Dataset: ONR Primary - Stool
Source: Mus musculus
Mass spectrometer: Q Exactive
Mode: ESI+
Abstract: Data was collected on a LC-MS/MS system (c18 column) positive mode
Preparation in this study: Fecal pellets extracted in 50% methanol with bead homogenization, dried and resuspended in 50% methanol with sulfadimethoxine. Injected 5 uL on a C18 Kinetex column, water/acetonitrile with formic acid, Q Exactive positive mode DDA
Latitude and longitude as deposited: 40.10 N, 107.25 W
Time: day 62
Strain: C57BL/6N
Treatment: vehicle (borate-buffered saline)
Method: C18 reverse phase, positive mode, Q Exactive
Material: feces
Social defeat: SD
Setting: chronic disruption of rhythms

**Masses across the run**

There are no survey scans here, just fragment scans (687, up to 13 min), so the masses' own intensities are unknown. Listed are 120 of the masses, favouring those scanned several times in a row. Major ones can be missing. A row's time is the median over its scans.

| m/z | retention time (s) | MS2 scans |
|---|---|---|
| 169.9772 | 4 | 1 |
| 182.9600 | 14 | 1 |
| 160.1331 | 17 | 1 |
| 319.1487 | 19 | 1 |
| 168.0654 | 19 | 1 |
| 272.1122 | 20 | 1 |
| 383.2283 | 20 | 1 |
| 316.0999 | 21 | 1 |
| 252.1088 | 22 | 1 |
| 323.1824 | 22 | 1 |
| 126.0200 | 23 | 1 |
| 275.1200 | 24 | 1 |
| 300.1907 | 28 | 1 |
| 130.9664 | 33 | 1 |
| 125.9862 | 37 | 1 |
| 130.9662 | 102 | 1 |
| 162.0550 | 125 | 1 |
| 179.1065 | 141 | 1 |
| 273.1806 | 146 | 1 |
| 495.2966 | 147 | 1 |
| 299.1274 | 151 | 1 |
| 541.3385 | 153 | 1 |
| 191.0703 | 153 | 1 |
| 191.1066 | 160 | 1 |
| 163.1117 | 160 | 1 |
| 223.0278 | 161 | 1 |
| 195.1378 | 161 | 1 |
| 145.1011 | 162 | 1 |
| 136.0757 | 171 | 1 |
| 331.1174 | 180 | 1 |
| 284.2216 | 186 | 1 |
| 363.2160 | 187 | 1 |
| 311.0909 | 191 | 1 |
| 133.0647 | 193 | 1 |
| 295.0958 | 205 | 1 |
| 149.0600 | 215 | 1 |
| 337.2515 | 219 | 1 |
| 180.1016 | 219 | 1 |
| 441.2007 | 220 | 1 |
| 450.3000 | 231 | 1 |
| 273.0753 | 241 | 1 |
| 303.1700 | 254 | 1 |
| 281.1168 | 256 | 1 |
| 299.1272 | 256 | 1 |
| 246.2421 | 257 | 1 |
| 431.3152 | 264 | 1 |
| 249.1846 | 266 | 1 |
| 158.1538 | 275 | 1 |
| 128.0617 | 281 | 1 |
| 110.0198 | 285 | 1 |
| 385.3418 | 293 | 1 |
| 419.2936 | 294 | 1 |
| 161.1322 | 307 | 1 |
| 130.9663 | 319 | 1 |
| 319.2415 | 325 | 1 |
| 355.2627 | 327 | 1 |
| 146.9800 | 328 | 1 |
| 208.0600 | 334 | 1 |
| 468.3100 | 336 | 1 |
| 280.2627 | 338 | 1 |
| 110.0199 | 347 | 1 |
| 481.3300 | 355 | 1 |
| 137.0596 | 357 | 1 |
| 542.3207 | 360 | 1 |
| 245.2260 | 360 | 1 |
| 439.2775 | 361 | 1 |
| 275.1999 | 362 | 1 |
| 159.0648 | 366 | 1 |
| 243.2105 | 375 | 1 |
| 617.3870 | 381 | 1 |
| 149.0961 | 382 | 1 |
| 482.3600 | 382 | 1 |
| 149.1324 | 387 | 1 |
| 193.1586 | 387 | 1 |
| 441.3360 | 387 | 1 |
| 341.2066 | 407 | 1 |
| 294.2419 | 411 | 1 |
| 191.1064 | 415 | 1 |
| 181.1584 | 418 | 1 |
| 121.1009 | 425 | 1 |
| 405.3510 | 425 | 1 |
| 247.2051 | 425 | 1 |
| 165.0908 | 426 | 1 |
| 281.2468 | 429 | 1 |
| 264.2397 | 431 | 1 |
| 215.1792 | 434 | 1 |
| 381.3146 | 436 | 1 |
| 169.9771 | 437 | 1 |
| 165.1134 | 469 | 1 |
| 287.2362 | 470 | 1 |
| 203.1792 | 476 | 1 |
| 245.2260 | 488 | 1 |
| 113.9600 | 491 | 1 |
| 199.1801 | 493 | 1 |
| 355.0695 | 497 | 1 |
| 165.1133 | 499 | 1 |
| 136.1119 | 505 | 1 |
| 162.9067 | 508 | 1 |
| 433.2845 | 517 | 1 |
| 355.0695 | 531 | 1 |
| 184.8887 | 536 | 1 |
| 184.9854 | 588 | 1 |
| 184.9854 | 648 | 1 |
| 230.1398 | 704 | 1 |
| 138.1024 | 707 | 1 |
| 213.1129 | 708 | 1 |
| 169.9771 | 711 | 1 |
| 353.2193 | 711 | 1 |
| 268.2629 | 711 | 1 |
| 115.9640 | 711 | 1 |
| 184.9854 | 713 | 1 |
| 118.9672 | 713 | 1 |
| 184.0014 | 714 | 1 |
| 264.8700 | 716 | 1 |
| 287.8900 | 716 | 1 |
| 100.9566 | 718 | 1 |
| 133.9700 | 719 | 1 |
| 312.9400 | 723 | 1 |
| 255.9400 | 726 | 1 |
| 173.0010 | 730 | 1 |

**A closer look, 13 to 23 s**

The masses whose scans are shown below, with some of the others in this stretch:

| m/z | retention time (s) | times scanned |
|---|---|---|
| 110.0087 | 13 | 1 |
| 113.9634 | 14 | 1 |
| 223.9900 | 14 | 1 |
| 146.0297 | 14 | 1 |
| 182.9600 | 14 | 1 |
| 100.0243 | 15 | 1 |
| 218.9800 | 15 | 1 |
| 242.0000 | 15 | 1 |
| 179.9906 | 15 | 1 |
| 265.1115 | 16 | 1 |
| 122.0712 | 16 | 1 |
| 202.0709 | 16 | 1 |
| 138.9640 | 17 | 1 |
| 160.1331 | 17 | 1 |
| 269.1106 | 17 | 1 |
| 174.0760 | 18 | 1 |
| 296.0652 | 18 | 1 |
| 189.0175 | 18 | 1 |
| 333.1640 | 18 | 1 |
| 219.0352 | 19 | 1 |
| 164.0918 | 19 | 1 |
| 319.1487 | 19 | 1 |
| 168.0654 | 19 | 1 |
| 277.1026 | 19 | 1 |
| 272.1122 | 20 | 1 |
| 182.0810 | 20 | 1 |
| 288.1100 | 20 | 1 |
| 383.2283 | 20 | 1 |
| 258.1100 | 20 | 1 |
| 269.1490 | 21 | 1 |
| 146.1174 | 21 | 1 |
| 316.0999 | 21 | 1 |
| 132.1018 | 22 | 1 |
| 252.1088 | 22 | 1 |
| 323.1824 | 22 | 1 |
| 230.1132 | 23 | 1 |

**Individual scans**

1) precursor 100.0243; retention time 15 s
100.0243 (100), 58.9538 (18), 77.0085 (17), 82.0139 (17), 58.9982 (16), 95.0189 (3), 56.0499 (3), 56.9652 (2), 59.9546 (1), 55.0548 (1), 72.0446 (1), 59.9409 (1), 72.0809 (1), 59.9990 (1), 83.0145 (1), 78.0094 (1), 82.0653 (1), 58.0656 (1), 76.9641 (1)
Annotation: Reads as magnesium adduct ion (MgC2H6NO2+).

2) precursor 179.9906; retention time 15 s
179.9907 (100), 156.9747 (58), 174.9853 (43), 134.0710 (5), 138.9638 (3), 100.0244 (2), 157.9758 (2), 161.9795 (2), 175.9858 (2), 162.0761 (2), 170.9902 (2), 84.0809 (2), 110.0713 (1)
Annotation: Likely inorganic or metal-containing ion.

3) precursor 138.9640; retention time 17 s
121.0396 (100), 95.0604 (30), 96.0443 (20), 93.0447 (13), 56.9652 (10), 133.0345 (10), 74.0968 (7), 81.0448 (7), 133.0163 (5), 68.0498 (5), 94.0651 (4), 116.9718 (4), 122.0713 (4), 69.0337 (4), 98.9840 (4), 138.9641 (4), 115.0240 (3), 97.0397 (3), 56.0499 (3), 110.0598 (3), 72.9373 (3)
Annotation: No confident formula. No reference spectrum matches.

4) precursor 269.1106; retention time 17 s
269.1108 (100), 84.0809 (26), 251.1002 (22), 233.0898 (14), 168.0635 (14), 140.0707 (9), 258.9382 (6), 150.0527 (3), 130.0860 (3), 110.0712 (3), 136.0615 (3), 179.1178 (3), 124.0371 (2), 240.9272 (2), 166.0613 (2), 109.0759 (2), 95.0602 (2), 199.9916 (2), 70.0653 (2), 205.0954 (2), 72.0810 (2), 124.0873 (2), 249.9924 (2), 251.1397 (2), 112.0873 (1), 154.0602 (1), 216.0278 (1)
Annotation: Likely formula C10H18N2O5 ([M+Na]+, ion C10H18N2NaO5+). Another ion of the same compound would help confirm this.
Annotated peaks:
  70.0653: C4H8N+
  72.0810: C4H10N+
  84.0809: C5H10N+
  95.0602: C5H7N2+
  109.0759: C6H9N2+
  124.0371: C4H7NNaO2+
  130.0860: C6H12NO2+
  140.0707: C7H10NO2+
  150.0527: C6H9NNaO2+
  168.0635: C6H11NNaO3+
  205.0954: C9H14N2NaO2+ loss of CH2O2 + H2O
  251.1002: C10H16N2NaO4+ loss of H2O
  269.1108: precursor

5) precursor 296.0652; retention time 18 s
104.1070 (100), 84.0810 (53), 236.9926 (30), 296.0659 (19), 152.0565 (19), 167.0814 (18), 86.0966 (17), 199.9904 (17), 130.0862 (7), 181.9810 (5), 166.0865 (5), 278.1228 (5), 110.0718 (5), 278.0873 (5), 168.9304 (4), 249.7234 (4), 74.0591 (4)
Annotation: [M+K]+ of C8H20NO6P, probably Glycero-3-phosphocholine, C[N+](C)(C)CCOP(=O)([O-])OCC(O)CO.
Annotated peaks:
  84.0810: C5H10N+
  86.0966: C5H12N+
  104.1070: C5H14NO+ choline
  130.0862: C6H12NO2+
  236.9926: C5H11KO6P+ loss of C3H9N
  296.0659: precursor
Ranked candidates for C8H20NO6P [M+K]+:
  Glycero-3-phosphocholine, C[N+](C)(C)CCOP(=O)([O-])OCC(O)CO: 90%
  something else: 10%

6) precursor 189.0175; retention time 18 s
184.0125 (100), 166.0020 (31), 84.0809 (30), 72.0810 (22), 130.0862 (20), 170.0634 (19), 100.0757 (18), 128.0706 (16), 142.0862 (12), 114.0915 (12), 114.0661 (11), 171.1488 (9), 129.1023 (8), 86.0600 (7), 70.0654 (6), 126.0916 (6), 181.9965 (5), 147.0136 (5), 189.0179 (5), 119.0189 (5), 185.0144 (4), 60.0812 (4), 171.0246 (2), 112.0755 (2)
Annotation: No confident formula. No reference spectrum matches.

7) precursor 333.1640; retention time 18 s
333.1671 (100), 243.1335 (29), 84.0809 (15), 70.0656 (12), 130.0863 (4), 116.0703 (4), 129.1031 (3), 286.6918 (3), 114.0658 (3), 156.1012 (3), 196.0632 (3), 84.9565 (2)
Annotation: Likely formula C14H24N2O7 ([M+H]+, ion C14H25N2O7+). This scan alone may not settle the call.
Annotated peaks:
  70.0656: C4H8N+
  84.0809: C5H10N+
  116.0703: C5H10NO2+
  129.1031: C6H13N2O+
  130.0863: C6H12NO2+
  156.1012: C8H14NO2+
  243.1335: C11H19N2O4+ loss of C3H6O3
  333.1671: precursor

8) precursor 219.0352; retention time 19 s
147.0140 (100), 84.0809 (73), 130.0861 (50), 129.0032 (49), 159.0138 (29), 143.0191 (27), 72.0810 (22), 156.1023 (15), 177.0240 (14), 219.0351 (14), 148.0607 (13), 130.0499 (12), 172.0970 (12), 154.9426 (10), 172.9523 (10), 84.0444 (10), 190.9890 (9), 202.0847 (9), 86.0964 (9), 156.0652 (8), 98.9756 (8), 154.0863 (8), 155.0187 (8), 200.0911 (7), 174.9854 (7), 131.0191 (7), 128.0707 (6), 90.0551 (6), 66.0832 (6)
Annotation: Mass differences fit C2H2O to 177.0240, C2H4O2 to 159.0138. Fragments with one fitting formula: 148.0607 C5H10NO4+. No confident formula. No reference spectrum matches.

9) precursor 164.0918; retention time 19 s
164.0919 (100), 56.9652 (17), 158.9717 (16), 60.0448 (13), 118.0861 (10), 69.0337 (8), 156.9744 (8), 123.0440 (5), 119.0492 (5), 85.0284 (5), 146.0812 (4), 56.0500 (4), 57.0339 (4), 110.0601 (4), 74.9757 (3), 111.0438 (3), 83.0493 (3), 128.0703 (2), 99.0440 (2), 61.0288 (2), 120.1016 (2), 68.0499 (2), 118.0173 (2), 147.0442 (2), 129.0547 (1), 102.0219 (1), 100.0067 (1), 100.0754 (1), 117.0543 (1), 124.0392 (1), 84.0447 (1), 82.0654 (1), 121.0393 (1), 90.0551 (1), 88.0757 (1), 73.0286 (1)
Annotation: Ion formula C6H14NO4+; adduct and structure open.
Annotated peaks:
  56.0500: C3H6N+
  57.0339: C3H5O+
  60.0448: C2H6NO+
  61.0288: C2H5O2+
  68.0499: C4H6N+
  69.0337: C4H5O+
  73.0286: C3H5O2+ loss of C3H9NO2
  82.0654: C5H8N+
  83.0493: C5H7O+
  84.0447: C4H6NO+
  85.0284: C4H5O2+
  88.0757: C4H10NO+ loss of C2H4O3
  90.0551: C3H8NO2+ loss of C3H6O2
  99.0440: C5H7O2+
  100.0754: C5H10NO+ loss of CH2O2 + H2O
  110.0601: C6H8NO+ loss of 3 H2O
  111.0438: C6H7O2+ loss of 2 H2O + NH3
  117.0543: C5H9O3+ loss of CH5NO
  118.0861: C5H12NO2+ loss of CH2O2
  120.1016: C5H14NO2+ loss of CO2
  128.0703: C6H10NO2+ loss of 2 H2O
  129.0547: C6H9O3+ loss of H2O + NH3
  146.0812: C6H12NO3+ loss of H2O
  164.0919: precursor

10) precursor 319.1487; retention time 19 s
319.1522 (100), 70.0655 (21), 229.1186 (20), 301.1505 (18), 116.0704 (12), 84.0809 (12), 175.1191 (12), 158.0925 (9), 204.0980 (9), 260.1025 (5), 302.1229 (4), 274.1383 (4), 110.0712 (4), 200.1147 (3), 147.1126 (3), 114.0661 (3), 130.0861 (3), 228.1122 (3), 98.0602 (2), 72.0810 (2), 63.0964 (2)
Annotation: Mass differences fit NH3 to 302.1229, C8H13NO5 to 116.0704. Fragments with one fitting formula: 158.0925 C6H12N3O2+, 147.1126 C6H15N2O2+, 130.0861 C6H12NO2+, 116.0704 C5H10NO2+, 114.0661 C4H8N3O+, 110.0712 C5H8N3+, 98.0602 C5H8NO+, 84.0809 C5H10N+, 72.0810 C4H10N+, 70.0655 C4H8N+. No confident formula. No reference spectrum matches.

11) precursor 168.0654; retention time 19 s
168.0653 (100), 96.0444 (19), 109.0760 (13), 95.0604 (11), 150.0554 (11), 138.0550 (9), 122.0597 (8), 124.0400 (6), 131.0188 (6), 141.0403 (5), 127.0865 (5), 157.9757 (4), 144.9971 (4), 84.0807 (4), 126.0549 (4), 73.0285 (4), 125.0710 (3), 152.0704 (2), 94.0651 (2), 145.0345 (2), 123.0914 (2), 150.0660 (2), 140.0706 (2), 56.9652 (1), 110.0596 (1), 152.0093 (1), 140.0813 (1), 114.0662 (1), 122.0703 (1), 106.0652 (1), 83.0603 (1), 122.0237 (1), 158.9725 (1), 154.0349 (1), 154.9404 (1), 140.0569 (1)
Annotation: Ion formula C8H10NO3+; adduct and structure open. This scan alone may not settle the call.
Annotated peaks:
  73.0285: C3H5O2+ loss of C5H5NO
  84.0807: C5H10N+ loss of C3O3
  94.0651: C6H8N+ loss of C2H2O3
  96.0444: C5H6NO+ loss of C3H4O2
  106.0652: C7H8N+ loss of CH2O3
  110.0596: C6H8NO+ loss of C2H2O2
  122.0237: C6H4NO2+ loss of C2H6O
  122.0597: C7H8NO+ loss of CH2O2
  124.0400: C6H6NO2+ loss of C2H4O
  126.0549: C6H8NO2+ loss of C2H2O
  138.0550: C7H8NO2+ loss of CH2O
  140.0706: C7H10NO2+ loss of CO
  150.0554: C8H8NO2+ loss of H2O
  168.0653: precursor

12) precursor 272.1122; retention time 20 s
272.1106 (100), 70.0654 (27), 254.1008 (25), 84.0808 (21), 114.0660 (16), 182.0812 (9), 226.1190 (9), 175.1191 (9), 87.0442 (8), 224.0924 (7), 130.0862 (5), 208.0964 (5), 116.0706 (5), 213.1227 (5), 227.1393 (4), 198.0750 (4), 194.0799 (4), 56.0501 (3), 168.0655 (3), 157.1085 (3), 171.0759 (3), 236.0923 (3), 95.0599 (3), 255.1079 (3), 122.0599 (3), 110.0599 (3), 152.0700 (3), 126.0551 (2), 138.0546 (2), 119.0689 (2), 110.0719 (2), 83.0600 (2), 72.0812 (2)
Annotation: Mass differences fit 2 H2O to 236.0923, CH2O2 + H2O to 208.0964, C6H10O5 to 110.0599. Fragments with one fitting formula: 168.0655 C8H10NO3+, 157.1085 C6H13N4O+, 130.0862 C6H12NO2+, 126.0551 C6H8NO2+, 122.0599 C7H8NO+, 116.0706 C5H10NO2+, 114.0660 C4H8N3O+, 110.0599 C6H8NO+, 95.0599 C5H7N2+, 87.0442 C4H7O2+, 84.0808 C5H10N+, 83.0600 C4H7N2+, 72.0812 C4H10N+, 70.0654 C4H8N+, 56.0501 C3H6N+. No confident formula. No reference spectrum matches.

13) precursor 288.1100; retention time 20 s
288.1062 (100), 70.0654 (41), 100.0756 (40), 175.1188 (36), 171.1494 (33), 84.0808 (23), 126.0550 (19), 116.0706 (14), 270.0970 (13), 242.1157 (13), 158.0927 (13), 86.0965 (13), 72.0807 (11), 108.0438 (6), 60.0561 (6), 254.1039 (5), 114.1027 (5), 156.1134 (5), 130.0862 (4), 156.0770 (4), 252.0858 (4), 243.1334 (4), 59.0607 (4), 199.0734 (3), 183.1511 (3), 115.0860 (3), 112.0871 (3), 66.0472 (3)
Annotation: Fragments with one fitting formula: 171.1494 C9H19N2O+, 158.0927 C6H12N3O2+, 156.0770 C6H10N3O2+, 130.0862 C6H12NO2+, 126.0550 C6H8NO2+, 116.0706 C5H10NO2+, 115.0860 C5H11N2O+, 114.1027 C5H12N3+, 112.0871 C5H10N3+, 100.0756 C5H10NO+, 86.0965 C5H12N+, 84.0808 C5H10N+, 72.0807 C4H10N+, 70.0654 C4H8N+, 59.0607 C2H7N2+. No confident formula. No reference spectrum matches.

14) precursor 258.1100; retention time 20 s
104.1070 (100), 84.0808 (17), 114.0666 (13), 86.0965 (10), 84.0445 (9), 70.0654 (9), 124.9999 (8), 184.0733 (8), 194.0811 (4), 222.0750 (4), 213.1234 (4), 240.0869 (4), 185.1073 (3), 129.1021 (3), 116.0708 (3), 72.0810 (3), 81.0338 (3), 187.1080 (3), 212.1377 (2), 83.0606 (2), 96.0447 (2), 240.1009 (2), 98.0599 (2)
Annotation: Appears at about the same time as scan 5, and the two masses fit one molecule, C8H20NO6P, as [M+K]+ there and [M+H]+ here. Going by this scan only: Formula candidates: C8H21NO6P+, score 0.65; C10H21KNO4+, score 0.21. If C8H21NO6P+: assigned product ions: 184.0733 C5H15NO4P+, 124.9999 C2H6O4P+, 104.1070 C5H14NO+, 86.0965 C5H12N+, 84.0808 C5H10N+, 84.0445 C4H6NO+, 70.0654 C4H8N+. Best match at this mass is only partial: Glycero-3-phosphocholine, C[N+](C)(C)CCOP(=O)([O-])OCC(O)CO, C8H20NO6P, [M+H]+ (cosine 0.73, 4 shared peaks).

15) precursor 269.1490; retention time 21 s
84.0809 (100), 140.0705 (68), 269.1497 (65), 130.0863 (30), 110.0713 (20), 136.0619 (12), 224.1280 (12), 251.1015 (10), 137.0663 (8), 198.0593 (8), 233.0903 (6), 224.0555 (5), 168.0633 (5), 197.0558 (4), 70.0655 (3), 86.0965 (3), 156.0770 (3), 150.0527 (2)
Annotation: Best ion formula, uncertain: C13H21N2O4+. Another ion of the same compound would help confirm this.
Annotated peaks:
  84.0809: C5H10N+
  130.0863: C6H12NO2+
  140.0705: C7H10NO2+
  224.1280: C12H18NO3+ loss of CH3NO
  269.1497: precursor

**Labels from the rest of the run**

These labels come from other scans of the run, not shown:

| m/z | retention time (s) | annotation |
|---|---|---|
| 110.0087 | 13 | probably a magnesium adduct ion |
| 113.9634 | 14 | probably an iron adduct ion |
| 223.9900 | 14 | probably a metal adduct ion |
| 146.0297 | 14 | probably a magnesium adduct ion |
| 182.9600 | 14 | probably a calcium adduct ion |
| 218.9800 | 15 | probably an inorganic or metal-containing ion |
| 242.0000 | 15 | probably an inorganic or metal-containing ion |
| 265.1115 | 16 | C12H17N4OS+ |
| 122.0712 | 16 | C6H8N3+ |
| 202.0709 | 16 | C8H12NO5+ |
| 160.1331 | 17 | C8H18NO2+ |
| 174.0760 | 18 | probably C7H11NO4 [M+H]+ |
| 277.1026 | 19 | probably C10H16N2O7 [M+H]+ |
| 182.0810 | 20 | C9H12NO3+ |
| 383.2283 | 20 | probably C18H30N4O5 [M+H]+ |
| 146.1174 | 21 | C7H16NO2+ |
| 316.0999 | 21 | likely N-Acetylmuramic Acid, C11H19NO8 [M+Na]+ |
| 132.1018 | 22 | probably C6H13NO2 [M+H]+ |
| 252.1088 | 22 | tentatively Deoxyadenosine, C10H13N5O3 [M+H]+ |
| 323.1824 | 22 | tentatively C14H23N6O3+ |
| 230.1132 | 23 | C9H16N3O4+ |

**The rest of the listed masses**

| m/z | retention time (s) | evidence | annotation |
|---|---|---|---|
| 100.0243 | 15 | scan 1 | probably a magnesium adduct ion |
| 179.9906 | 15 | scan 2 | probably an inorganic or metal-containing ion |
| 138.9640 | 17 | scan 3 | unknown |
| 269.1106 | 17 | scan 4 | probably C10H18N2O5 [M+Na]+ |
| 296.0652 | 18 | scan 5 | likely Glycero-3-phosphocholine, C8H20NO6P [M+K]+ |
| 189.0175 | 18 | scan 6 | unknown |
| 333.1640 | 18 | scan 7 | probably C14H24N2O7 [M+H]+ |
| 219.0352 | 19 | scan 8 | unknown |
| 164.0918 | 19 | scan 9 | C6H14NO4+ |
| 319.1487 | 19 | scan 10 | unknown |
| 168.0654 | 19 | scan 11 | probably C8H10NO3+ |
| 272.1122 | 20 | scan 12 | unknown |
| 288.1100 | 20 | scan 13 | unknown |
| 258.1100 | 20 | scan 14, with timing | probably [M+H]+ of the molecule that gives 296.0652 (likely Glycero-3-phosphocholine) |
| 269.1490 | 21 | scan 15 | tentatively C13H21N2O4+ |

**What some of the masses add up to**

- At 18 s, 2 masses probably come from one molecule, likely Glycero-3-phosphocholine (C8H20NO6P): 296.0652 [M+K]+ and 258.1100 [M+H]+.